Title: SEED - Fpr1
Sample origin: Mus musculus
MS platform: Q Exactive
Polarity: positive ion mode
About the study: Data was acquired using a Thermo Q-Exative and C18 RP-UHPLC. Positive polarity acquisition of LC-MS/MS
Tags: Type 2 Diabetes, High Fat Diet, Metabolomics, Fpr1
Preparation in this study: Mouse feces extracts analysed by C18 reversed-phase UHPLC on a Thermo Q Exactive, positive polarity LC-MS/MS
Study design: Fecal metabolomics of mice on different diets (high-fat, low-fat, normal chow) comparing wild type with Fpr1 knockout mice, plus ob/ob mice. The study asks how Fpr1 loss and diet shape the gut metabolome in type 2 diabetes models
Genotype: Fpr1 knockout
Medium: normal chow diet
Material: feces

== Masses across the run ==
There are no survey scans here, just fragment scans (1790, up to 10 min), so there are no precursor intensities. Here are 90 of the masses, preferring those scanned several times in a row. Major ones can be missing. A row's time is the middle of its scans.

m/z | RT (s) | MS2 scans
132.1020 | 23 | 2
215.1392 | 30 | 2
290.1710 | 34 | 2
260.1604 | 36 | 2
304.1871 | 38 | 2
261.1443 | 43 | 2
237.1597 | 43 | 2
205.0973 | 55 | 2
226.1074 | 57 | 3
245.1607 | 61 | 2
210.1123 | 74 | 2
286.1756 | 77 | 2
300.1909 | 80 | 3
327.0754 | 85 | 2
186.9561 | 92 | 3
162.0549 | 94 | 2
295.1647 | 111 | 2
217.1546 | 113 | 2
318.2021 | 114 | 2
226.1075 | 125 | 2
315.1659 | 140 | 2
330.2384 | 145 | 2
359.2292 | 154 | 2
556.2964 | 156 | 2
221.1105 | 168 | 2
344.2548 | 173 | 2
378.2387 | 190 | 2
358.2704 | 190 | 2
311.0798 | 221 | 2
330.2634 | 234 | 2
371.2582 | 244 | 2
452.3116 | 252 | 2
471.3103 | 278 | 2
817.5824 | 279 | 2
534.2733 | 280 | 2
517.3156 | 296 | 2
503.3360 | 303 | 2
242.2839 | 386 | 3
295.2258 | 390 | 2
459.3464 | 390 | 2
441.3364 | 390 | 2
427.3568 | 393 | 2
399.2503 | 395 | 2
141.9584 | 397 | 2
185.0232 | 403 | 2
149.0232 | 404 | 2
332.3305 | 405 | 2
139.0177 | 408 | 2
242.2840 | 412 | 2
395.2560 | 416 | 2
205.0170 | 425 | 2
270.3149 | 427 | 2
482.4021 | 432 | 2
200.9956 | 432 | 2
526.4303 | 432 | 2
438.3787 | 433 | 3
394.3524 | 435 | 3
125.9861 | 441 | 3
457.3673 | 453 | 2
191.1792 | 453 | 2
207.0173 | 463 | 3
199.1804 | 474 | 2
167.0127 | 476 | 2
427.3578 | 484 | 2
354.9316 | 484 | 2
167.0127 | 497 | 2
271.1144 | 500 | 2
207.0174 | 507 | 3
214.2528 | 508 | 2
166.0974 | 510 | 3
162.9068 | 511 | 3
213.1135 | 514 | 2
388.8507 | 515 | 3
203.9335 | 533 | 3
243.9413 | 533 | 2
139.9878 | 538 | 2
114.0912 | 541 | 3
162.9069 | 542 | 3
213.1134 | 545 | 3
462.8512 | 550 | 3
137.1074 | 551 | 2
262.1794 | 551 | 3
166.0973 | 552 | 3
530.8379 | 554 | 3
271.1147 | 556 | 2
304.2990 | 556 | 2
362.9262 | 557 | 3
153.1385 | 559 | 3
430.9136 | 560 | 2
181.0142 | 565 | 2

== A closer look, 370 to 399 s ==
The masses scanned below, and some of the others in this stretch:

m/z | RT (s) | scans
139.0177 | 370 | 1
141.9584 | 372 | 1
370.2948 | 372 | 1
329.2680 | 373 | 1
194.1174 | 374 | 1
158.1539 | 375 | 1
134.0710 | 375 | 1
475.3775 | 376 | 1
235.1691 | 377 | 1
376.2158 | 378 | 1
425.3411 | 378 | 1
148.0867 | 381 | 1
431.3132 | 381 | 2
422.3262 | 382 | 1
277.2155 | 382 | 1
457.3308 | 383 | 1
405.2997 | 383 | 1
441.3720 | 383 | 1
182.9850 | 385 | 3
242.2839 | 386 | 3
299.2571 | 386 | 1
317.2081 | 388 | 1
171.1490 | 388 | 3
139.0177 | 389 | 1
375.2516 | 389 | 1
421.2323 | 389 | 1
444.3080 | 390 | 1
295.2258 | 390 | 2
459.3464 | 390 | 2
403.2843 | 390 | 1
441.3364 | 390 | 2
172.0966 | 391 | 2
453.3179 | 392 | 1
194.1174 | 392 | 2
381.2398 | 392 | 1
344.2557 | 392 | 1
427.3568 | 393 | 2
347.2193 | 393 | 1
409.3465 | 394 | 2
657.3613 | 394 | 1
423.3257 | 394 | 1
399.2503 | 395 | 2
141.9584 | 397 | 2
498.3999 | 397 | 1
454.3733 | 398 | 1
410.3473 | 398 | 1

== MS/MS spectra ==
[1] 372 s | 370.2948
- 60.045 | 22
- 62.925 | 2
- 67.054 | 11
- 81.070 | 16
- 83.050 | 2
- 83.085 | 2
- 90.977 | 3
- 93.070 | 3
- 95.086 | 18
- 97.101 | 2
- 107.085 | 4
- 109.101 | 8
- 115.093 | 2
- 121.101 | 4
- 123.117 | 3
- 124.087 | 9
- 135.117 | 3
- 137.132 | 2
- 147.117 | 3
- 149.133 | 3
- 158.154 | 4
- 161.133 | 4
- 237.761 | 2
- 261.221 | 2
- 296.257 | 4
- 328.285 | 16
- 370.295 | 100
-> Ion formula probably C21H40NO4+.
Annotated peaks: 370.295 C21H40NO4+ (precursor); 328.285 C19H38NO3+ (loss of C2H2O); 261.221 C18H29O+; 161.133 C12H17+; 158.154 C9H20NO+; 149.133 C11H17+; 147.117 C11H15+; 137.132 C10H17+; 135.117 C10H15+; 123.117 C9H15+; 121.101 C9H13+; 109.101 C8H13+; 107.085 C8H11+; 97.101 C7H13+; 95.086 C7H11+; 93.070 C7H9+; 83.085 C6H11+; 83.050 C5H7O+; 81.070 C6H9+; 67.054 C5H7+; 60.045 C2H6NO+

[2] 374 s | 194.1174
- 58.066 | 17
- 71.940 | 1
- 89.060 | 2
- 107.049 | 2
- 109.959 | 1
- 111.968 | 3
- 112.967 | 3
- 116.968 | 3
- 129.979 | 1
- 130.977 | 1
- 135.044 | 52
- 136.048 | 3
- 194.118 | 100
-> [M]+ of C11H16NO2; best candidate, uncertain: (4-carboxyphenyl)methyl-trimethylazanium, C[N+](C)(C)Cc1ccc(C(=O)O)cc1.
Annotated peaks: 194.118 C11H16NO2+ (precursor); 135.044 C8H7O2+ (loss of C3H9N); 107.049 C7H7O+ (loss of C4H9NO); 58.066 C3H8N+
Structure candidates for C11H16NO2 [M]+, most likely first: (4-carboxyphenyl)methyl-trimethylazanium, C[N+](C)(C)Cc1ccc(C(=O)O)cc1 (0.58); (3-carboxyphenyl)methyl-trimethylazanium, C[N+](C)(C)Cc1cccc(C(=O)O)c1 (0.06); something else (0.36)

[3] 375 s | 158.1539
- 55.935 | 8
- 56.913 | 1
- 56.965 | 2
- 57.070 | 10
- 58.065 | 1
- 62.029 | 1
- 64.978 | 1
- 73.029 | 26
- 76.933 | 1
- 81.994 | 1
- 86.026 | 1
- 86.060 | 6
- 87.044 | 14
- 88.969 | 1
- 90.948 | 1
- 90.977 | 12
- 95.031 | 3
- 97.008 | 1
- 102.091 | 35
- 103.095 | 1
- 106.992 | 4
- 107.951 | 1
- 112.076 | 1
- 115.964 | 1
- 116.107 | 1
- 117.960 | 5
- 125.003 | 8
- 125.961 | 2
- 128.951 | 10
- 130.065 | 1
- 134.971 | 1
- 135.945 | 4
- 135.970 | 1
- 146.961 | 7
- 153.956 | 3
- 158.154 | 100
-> Likely formula C9H19NO ([M+H]+, ion C9H20NO+).

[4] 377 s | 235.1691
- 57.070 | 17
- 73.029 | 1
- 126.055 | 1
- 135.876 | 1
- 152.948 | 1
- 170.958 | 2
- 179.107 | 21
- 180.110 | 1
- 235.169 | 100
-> [M+H]+ of C15H22O2; best candidate, uncertain: 3,5-Ditert-butyl-4-hydroxybenzaldehyde, CC(C)(C)c1cc(C=O)cc(C(C)(C)C)c1O.
Annotated peaks: 235.169 C15H23O2+ (precursor); 179.107 C11H15O2+ (loss of C4H8); 73.029 C3H5O2+; 57.070 C4H9+
Structure candidates for C15H22O2 [M+H]+, most likely first: 3,5-Ditert-butyl-4-hydroxybenzaldehyde, CC(C)(C)c1cc(C=O)cc(C(C)(C)C)c1O (0.69); 3,5-Di-tert-butylsalicylaldehyde, CC(C)(C)c1cc(C=O)c(O)c(C(C)(C)C)c1 (0.19); 3,5-Di-tert-butylbenzoic acid, CC(C)(C)c1cc(C(=O)O)cc(C(C)(C)C)c1 (0.03); something else (0.09)

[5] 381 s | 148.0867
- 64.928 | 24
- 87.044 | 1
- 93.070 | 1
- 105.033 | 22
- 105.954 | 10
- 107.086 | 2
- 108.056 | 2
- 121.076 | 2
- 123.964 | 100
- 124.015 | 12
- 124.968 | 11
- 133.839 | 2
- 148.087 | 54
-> Ion formula probably C8H10N3+. A better scan would help confirm this. Much of the strong signal is not assigned to this ion.

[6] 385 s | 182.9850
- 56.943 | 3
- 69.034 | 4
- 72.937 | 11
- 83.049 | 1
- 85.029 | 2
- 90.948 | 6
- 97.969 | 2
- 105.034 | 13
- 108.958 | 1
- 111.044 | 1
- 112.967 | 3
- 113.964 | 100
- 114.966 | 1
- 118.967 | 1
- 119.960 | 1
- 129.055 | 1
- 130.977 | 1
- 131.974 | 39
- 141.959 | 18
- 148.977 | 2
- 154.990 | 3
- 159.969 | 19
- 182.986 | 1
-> Reads as inorganic or metal-containing ion.

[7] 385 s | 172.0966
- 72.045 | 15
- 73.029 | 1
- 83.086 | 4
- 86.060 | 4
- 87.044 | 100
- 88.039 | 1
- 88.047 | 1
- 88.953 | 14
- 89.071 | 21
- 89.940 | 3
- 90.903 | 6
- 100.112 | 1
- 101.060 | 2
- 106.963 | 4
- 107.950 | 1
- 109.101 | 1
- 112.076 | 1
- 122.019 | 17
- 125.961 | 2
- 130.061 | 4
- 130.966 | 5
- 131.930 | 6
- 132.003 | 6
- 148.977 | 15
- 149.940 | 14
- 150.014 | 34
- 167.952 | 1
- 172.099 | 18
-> Ion formula probably C8H14NO3+.
Annotated peaks: 87.044 C4H7O2+ (loss of C4H7NO); 86.060 C4H8NO+ (loss of C4H6O2); 72.045 C3H6NO+

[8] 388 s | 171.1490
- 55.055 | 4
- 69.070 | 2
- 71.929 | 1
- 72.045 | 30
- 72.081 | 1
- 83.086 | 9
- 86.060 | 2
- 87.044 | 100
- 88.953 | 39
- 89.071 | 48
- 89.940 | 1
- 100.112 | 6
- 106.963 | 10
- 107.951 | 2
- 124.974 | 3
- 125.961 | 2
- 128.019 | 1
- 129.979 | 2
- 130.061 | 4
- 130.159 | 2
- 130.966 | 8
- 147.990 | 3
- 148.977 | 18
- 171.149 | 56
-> Likely formula C9H18N2O ([M+H]+, ion C9H19N2O+). Much of the strong signal is not assigned to this ion.

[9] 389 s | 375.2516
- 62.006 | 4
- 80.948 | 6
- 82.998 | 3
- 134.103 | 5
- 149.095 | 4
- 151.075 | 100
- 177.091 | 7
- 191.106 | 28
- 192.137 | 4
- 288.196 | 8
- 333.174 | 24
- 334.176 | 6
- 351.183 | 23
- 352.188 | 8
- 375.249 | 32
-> Likely formula C23H34O4 ([M+H]+, ion C23H35O4+). A better scan would help confirm this.
Annotated peaks: 375.249 C23H35O4+ (precursor); 191.106 C12H15O2+; 177.091 C11H13O2+; 151.075 C9H11O2+
Structure candidates for C23H34O4 [M+H]+, most likely first: CC(=CCCC1(C)CCc2cc(O)c(C)c(C)c2O1)CCCC(C)C(=O)O (0.34); something else (0.66)

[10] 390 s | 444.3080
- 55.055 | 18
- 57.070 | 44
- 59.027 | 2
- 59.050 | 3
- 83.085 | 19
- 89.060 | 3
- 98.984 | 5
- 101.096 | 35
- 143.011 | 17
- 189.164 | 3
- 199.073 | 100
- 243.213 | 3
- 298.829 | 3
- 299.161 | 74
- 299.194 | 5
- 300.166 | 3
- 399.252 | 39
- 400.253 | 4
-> Likely formula C20H43O7P ([M+NH4]+, ion C20H47NO7P+). Class: Organic phosphoric acids and derivatives.
Annotated peaks: 399.252 C18H40O7P+ (loss of C2H7N); 299.161 C12H28O6P+; 199.073 C6H16O5P+; 143.011 C2H8O5P+; 101.096 C6H13O+; 98.984 H4O4P+; 83.085 C6H11+; 57.070 C4H9+; 55.055 C4H7+

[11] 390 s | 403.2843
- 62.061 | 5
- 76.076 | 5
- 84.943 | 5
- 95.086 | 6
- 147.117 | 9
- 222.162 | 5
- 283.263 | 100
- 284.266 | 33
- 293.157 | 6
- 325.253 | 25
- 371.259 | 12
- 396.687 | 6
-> Likely formula C25H38O4 ([M+H]+, ion C25H39O4+). Class: Steroids and steroid derivatives.
Annotated peaks: 371.259 C24H35O3+ (loss of CH4O); 325.253 C23H33O+ (loss of C2H6O3); 283.263 C18H35O2+; 147.117 C11H15+; 95.086 C7H11+
Structure candidates for C25H38O4 [M+H]+, most likely first: COC(=O)CCC(C)C1CCC2C3CCC4CC(=O)CCC4(C)C3CC(=O)C12C (0.22); 5beta-Cholanic acid 3,7-dione methyl ester, COC(=O)CCC(C)C1CCC2C3C(=O)CC4CC(=O)CCC4(C)C3CCC12C (0.15); COC(=O)CCC(C)C1CCC2C3C(=O)CC4CCCCC4(C)C3CC(=O)C12C (0.03); something else (0.60)

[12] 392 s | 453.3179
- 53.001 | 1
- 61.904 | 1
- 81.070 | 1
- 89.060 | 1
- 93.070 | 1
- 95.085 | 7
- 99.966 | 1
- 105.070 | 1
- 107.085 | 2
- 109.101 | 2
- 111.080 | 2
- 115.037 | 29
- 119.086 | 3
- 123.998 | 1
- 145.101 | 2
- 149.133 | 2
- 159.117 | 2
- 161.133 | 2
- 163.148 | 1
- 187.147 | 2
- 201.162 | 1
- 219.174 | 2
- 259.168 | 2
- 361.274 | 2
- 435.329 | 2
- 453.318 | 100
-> Ion formula C24H46NaO6+; adduct and structure open. A better scan would help confirm this.
Annotated peaks: 453.318 C24H46NaO6+ (precursor); 361.274 C23H37O3+; 219.174 C15H23O+; 163.148 C12H19+; 161.133 C12H17+; 159.117 C12H15+; 149.133 C11H17+; 145.101 C11H13+; 119.086 C9H11+; 115.037 C3H8NaO3+; 111.080 C7H11O+; 109.101 C8H13+; 107.085 C8H11+; 95.085 C7H11+; 93.070 C7H9+; 81.070 C6H9+

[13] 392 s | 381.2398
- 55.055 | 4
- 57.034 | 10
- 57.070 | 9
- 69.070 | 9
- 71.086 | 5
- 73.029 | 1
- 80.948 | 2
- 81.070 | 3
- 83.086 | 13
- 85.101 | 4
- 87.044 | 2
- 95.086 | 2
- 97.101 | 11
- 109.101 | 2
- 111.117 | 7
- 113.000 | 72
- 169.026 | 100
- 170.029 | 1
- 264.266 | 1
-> Ion formula probably C18H38O6P+. Another ion of the same compound would help confirm this.
Annotated peaks: 169.026 C4H10O5P+; 113.000 CH6O4P+; 111.117 C8H15+; 97.101 C7H13+; 85.101 C6H13+; 83.086 C6H11+; 71.086 C5H11+; 69.070 C5H9+; 57.070 C4H9+; 57.034 C3H5O+; 55.055 C4H7+

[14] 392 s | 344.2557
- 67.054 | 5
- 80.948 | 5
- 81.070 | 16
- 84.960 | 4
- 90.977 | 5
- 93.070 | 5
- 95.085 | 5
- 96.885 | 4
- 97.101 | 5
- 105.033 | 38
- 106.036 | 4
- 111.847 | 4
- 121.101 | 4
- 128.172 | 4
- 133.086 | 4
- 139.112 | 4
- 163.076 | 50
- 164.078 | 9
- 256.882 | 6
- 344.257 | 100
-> Tentatively the lipid NAE 18:3 (C20H35NO2, [M+Na]+). Another ion of the same compound would help confirm this.
Annotated peaks: 344.257 C20H35NNaO2+ (precursor); 163.076 C10H11O2+; 139.112 C9H15O+; 121.101 C9H13+; 105.033 C7H5O+; 97.101 C7H13+; 95.085 C7H11+; 93.070 C7H9+; 81.070 C6H9+; 67.054 C5H7+

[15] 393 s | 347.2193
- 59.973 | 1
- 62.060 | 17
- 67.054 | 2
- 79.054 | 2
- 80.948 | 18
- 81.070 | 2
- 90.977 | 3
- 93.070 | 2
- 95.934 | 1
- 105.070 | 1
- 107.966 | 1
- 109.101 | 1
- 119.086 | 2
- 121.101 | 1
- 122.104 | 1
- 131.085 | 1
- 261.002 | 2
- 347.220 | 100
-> By mass alone: 131.085 C10H11+, 121.101 C9H13+, 119.086 C9H11+, 109.101 C8H13+, 105.070 C8H9+, 93.070 C7H9+, 81.070 C6H9+, 79.054 C6H7+, 67.054 C5H7+, 62.060 C2H8NO+.

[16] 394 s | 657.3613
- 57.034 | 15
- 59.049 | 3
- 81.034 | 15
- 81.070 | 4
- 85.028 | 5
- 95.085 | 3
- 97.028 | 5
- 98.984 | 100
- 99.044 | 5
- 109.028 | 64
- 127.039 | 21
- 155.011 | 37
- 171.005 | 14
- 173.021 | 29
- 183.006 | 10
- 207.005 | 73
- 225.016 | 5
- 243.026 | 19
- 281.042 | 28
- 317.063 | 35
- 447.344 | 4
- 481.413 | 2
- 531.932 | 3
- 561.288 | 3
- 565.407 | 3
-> By mass alone: 127.039 C6H7O3+, 109.028 C6H5O2+, 81.034 C5H5O+, 57.034 C3H5O+. Ranked ion formulas (unconfirmed): C35H54NaO10+, score 0.18.

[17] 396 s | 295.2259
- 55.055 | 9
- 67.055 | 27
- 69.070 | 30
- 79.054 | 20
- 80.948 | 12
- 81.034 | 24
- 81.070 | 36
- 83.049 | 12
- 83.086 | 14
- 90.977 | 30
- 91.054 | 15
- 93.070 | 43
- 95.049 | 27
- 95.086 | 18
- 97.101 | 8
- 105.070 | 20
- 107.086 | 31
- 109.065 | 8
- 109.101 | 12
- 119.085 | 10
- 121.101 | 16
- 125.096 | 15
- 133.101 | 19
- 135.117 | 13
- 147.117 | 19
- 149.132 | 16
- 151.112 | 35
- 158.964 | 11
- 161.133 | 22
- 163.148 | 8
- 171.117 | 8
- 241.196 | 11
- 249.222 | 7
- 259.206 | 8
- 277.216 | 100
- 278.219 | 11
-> Likely formula C18H30O3 ([M+H]+, ion C18H31O3+). Class: Fatty Acyls.
Annotated peaks: 277.216 C18H29O2+ (loss of H2O); 259.206 C18H27O+ (loss of 2 H2O); 249.222 C17H29O+ (loss of CH2O2); 241.196 C18H25+ (loss of 3 H2O); 163.148 C12H19+; 161.133 C12H17+; 151.112 C10H15O+; 149.132 C11H17+; 147.117 C11H15+; 135.117 C10H15+; 133.101 C10H13+; 125.096 C8H13O+; 121.101 C9H13+; 119.085 C9H11+; 109.101 C8H13+; 109.065 C7H9O+; 107.086 C8H11+; 105.070 C8H9+; 97.101 C7H13+; 95.086 C7H11+; 95.049 C6H7O+; 93.070 C7H9+; 91.054 C7H7+; 83.086 C6H11+; 83.049 C5H7O+; 81.070 C6H9+; 81.034 C5H5O+; 79.054 C6H7+; 69.070 C5H9+; 67.055 C5H7+; 55.055 C4H7+

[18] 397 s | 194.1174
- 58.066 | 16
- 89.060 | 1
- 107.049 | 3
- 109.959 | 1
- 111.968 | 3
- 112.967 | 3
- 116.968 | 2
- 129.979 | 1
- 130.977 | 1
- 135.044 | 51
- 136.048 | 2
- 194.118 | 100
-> [M]+ of C11H16NO2; best candidate, uncertain: (4-carboxyphenyl)methyl-trimethylazanium, C[N+](C)(C)Cc1ccc(C(=O)O)cc1.
Annotated peaks: 194.118 C11H16NO2+ (precursor); 135.044 C8H7O2+ (loss of C3H9N); 107.049 C7H7O+ (loss of C4H9NO); 58.066 C3H8N+
Structure candidates for C11H16NO2 [M]+, most likely first: (4-carboxyphenyl)methyl-trimethylazanium, C[N+](C)(C)Cc1ccc(C(=O)O)cc1 (0.58); (3-carboxyphenyl)methyl-trimethylazanium, C[N+](C)(C)Cc1cccc(C(=O)O)c1 (0.06); something else (0.36)

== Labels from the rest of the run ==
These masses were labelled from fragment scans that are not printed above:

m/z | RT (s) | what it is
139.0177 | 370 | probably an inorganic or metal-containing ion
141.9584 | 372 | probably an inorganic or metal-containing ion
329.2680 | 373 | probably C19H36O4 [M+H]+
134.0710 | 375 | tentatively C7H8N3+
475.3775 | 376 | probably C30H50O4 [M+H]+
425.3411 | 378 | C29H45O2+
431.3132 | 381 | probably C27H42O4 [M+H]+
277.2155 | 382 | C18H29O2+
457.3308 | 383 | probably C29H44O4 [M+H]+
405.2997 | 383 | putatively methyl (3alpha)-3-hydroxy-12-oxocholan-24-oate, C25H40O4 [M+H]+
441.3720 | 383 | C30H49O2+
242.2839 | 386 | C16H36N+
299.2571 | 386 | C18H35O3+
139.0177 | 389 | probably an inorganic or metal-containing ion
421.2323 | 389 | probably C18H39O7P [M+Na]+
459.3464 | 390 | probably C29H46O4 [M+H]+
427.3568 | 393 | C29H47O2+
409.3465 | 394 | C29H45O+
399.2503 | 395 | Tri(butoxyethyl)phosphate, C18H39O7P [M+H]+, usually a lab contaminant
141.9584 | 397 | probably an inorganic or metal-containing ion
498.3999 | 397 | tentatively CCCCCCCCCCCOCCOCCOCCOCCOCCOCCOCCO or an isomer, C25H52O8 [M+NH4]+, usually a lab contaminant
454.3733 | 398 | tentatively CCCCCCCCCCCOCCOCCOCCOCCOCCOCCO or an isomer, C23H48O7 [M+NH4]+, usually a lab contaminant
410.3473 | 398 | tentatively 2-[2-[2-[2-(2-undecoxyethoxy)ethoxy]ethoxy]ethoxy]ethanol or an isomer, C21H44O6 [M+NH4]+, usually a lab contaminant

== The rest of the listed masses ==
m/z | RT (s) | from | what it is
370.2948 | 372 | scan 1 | tentatively C21H40NO4+
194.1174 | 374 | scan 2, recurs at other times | tentatively (4-carboxyphenyl)methyl-trimethylazanium, C11H16NO2 [M]+, usually a lab contaminant (perhaps background, or a peak's tail)
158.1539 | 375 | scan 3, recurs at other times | probably C9H19NO [M+H]+ (perhaps background, or a peak's tail)
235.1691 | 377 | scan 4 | tentatively 3,5-Ditert-butyl-4-hydroxybenzaldehyde, C15H22O2 [M+H]+, usually a lab contaminant
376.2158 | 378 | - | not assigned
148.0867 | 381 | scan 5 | tentatively C8H10N3+ (the spectrum may be mixed)
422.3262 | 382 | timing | probably [M+NH4]+ of the molecule that gives 405.2997 (C25H40O4)
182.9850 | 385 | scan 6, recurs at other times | probably an inorganic or metal-containing ion (perhaps background, or a peak's tail)
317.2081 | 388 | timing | probably [M+Na]+ of the molecule that gives 295.2258 (C18H30O3)
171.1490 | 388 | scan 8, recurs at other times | probably C9H18N2O [M+H]+ (the spectrum may be mixed) (perhaps background, or a peak's tail)
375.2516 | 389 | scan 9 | probably C23H34O4 [M+H]+
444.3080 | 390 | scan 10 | probably C20H43O7P [M+NH4]+
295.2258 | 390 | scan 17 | probably C18H30O3 [M+H]+
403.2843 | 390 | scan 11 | probably C25H38O4 [M+H]+
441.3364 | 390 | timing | probably [M+H-H2O]+ of the molecule that gives 459.3464 (C29H46O4)
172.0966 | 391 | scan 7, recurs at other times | tentatively C8H14NO3+ (perhaps background, or a peak's tail)
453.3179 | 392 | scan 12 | probably C24H46NaO6+
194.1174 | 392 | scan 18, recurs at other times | tentatively (4-carboxyphenyl)methyl-trimethylazanium, C11H16NO2 [M]+, usually a lab contaminant (perhaps background, or a peak's tail)
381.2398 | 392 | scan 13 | tentatively C18H38O6P+
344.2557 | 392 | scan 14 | tentatively NAE 18:3, C20H35NO2 [M+Na]+
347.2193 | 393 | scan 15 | not assigned
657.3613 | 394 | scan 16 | not assigned
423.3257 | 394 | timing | probably [M+H-2H2O]+ of the molecule that gives 459.3464 (C29H46O4)

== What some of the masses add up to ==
- At 383 s, 2 masses probably come from one molecule, putatively methyl (3alpha)-3-hydroxy-12-oxocholan-24-oate (C25H40O4): 405.2997 [M+H]+ and 422.3262 [M+NH4]+.
- At 390 s, 2 masses probably come from one molecule, C18H30O3: 295.2258 [M+H]+ and 317.2081 [M+Na]+.
- At 390 s, 3 masses probably come from one molecule, C29H46O4: 459.3464 [M+H]+, 441.3364 [M+H-H2O]+ and 423.3257 [M+H-2H2O]+.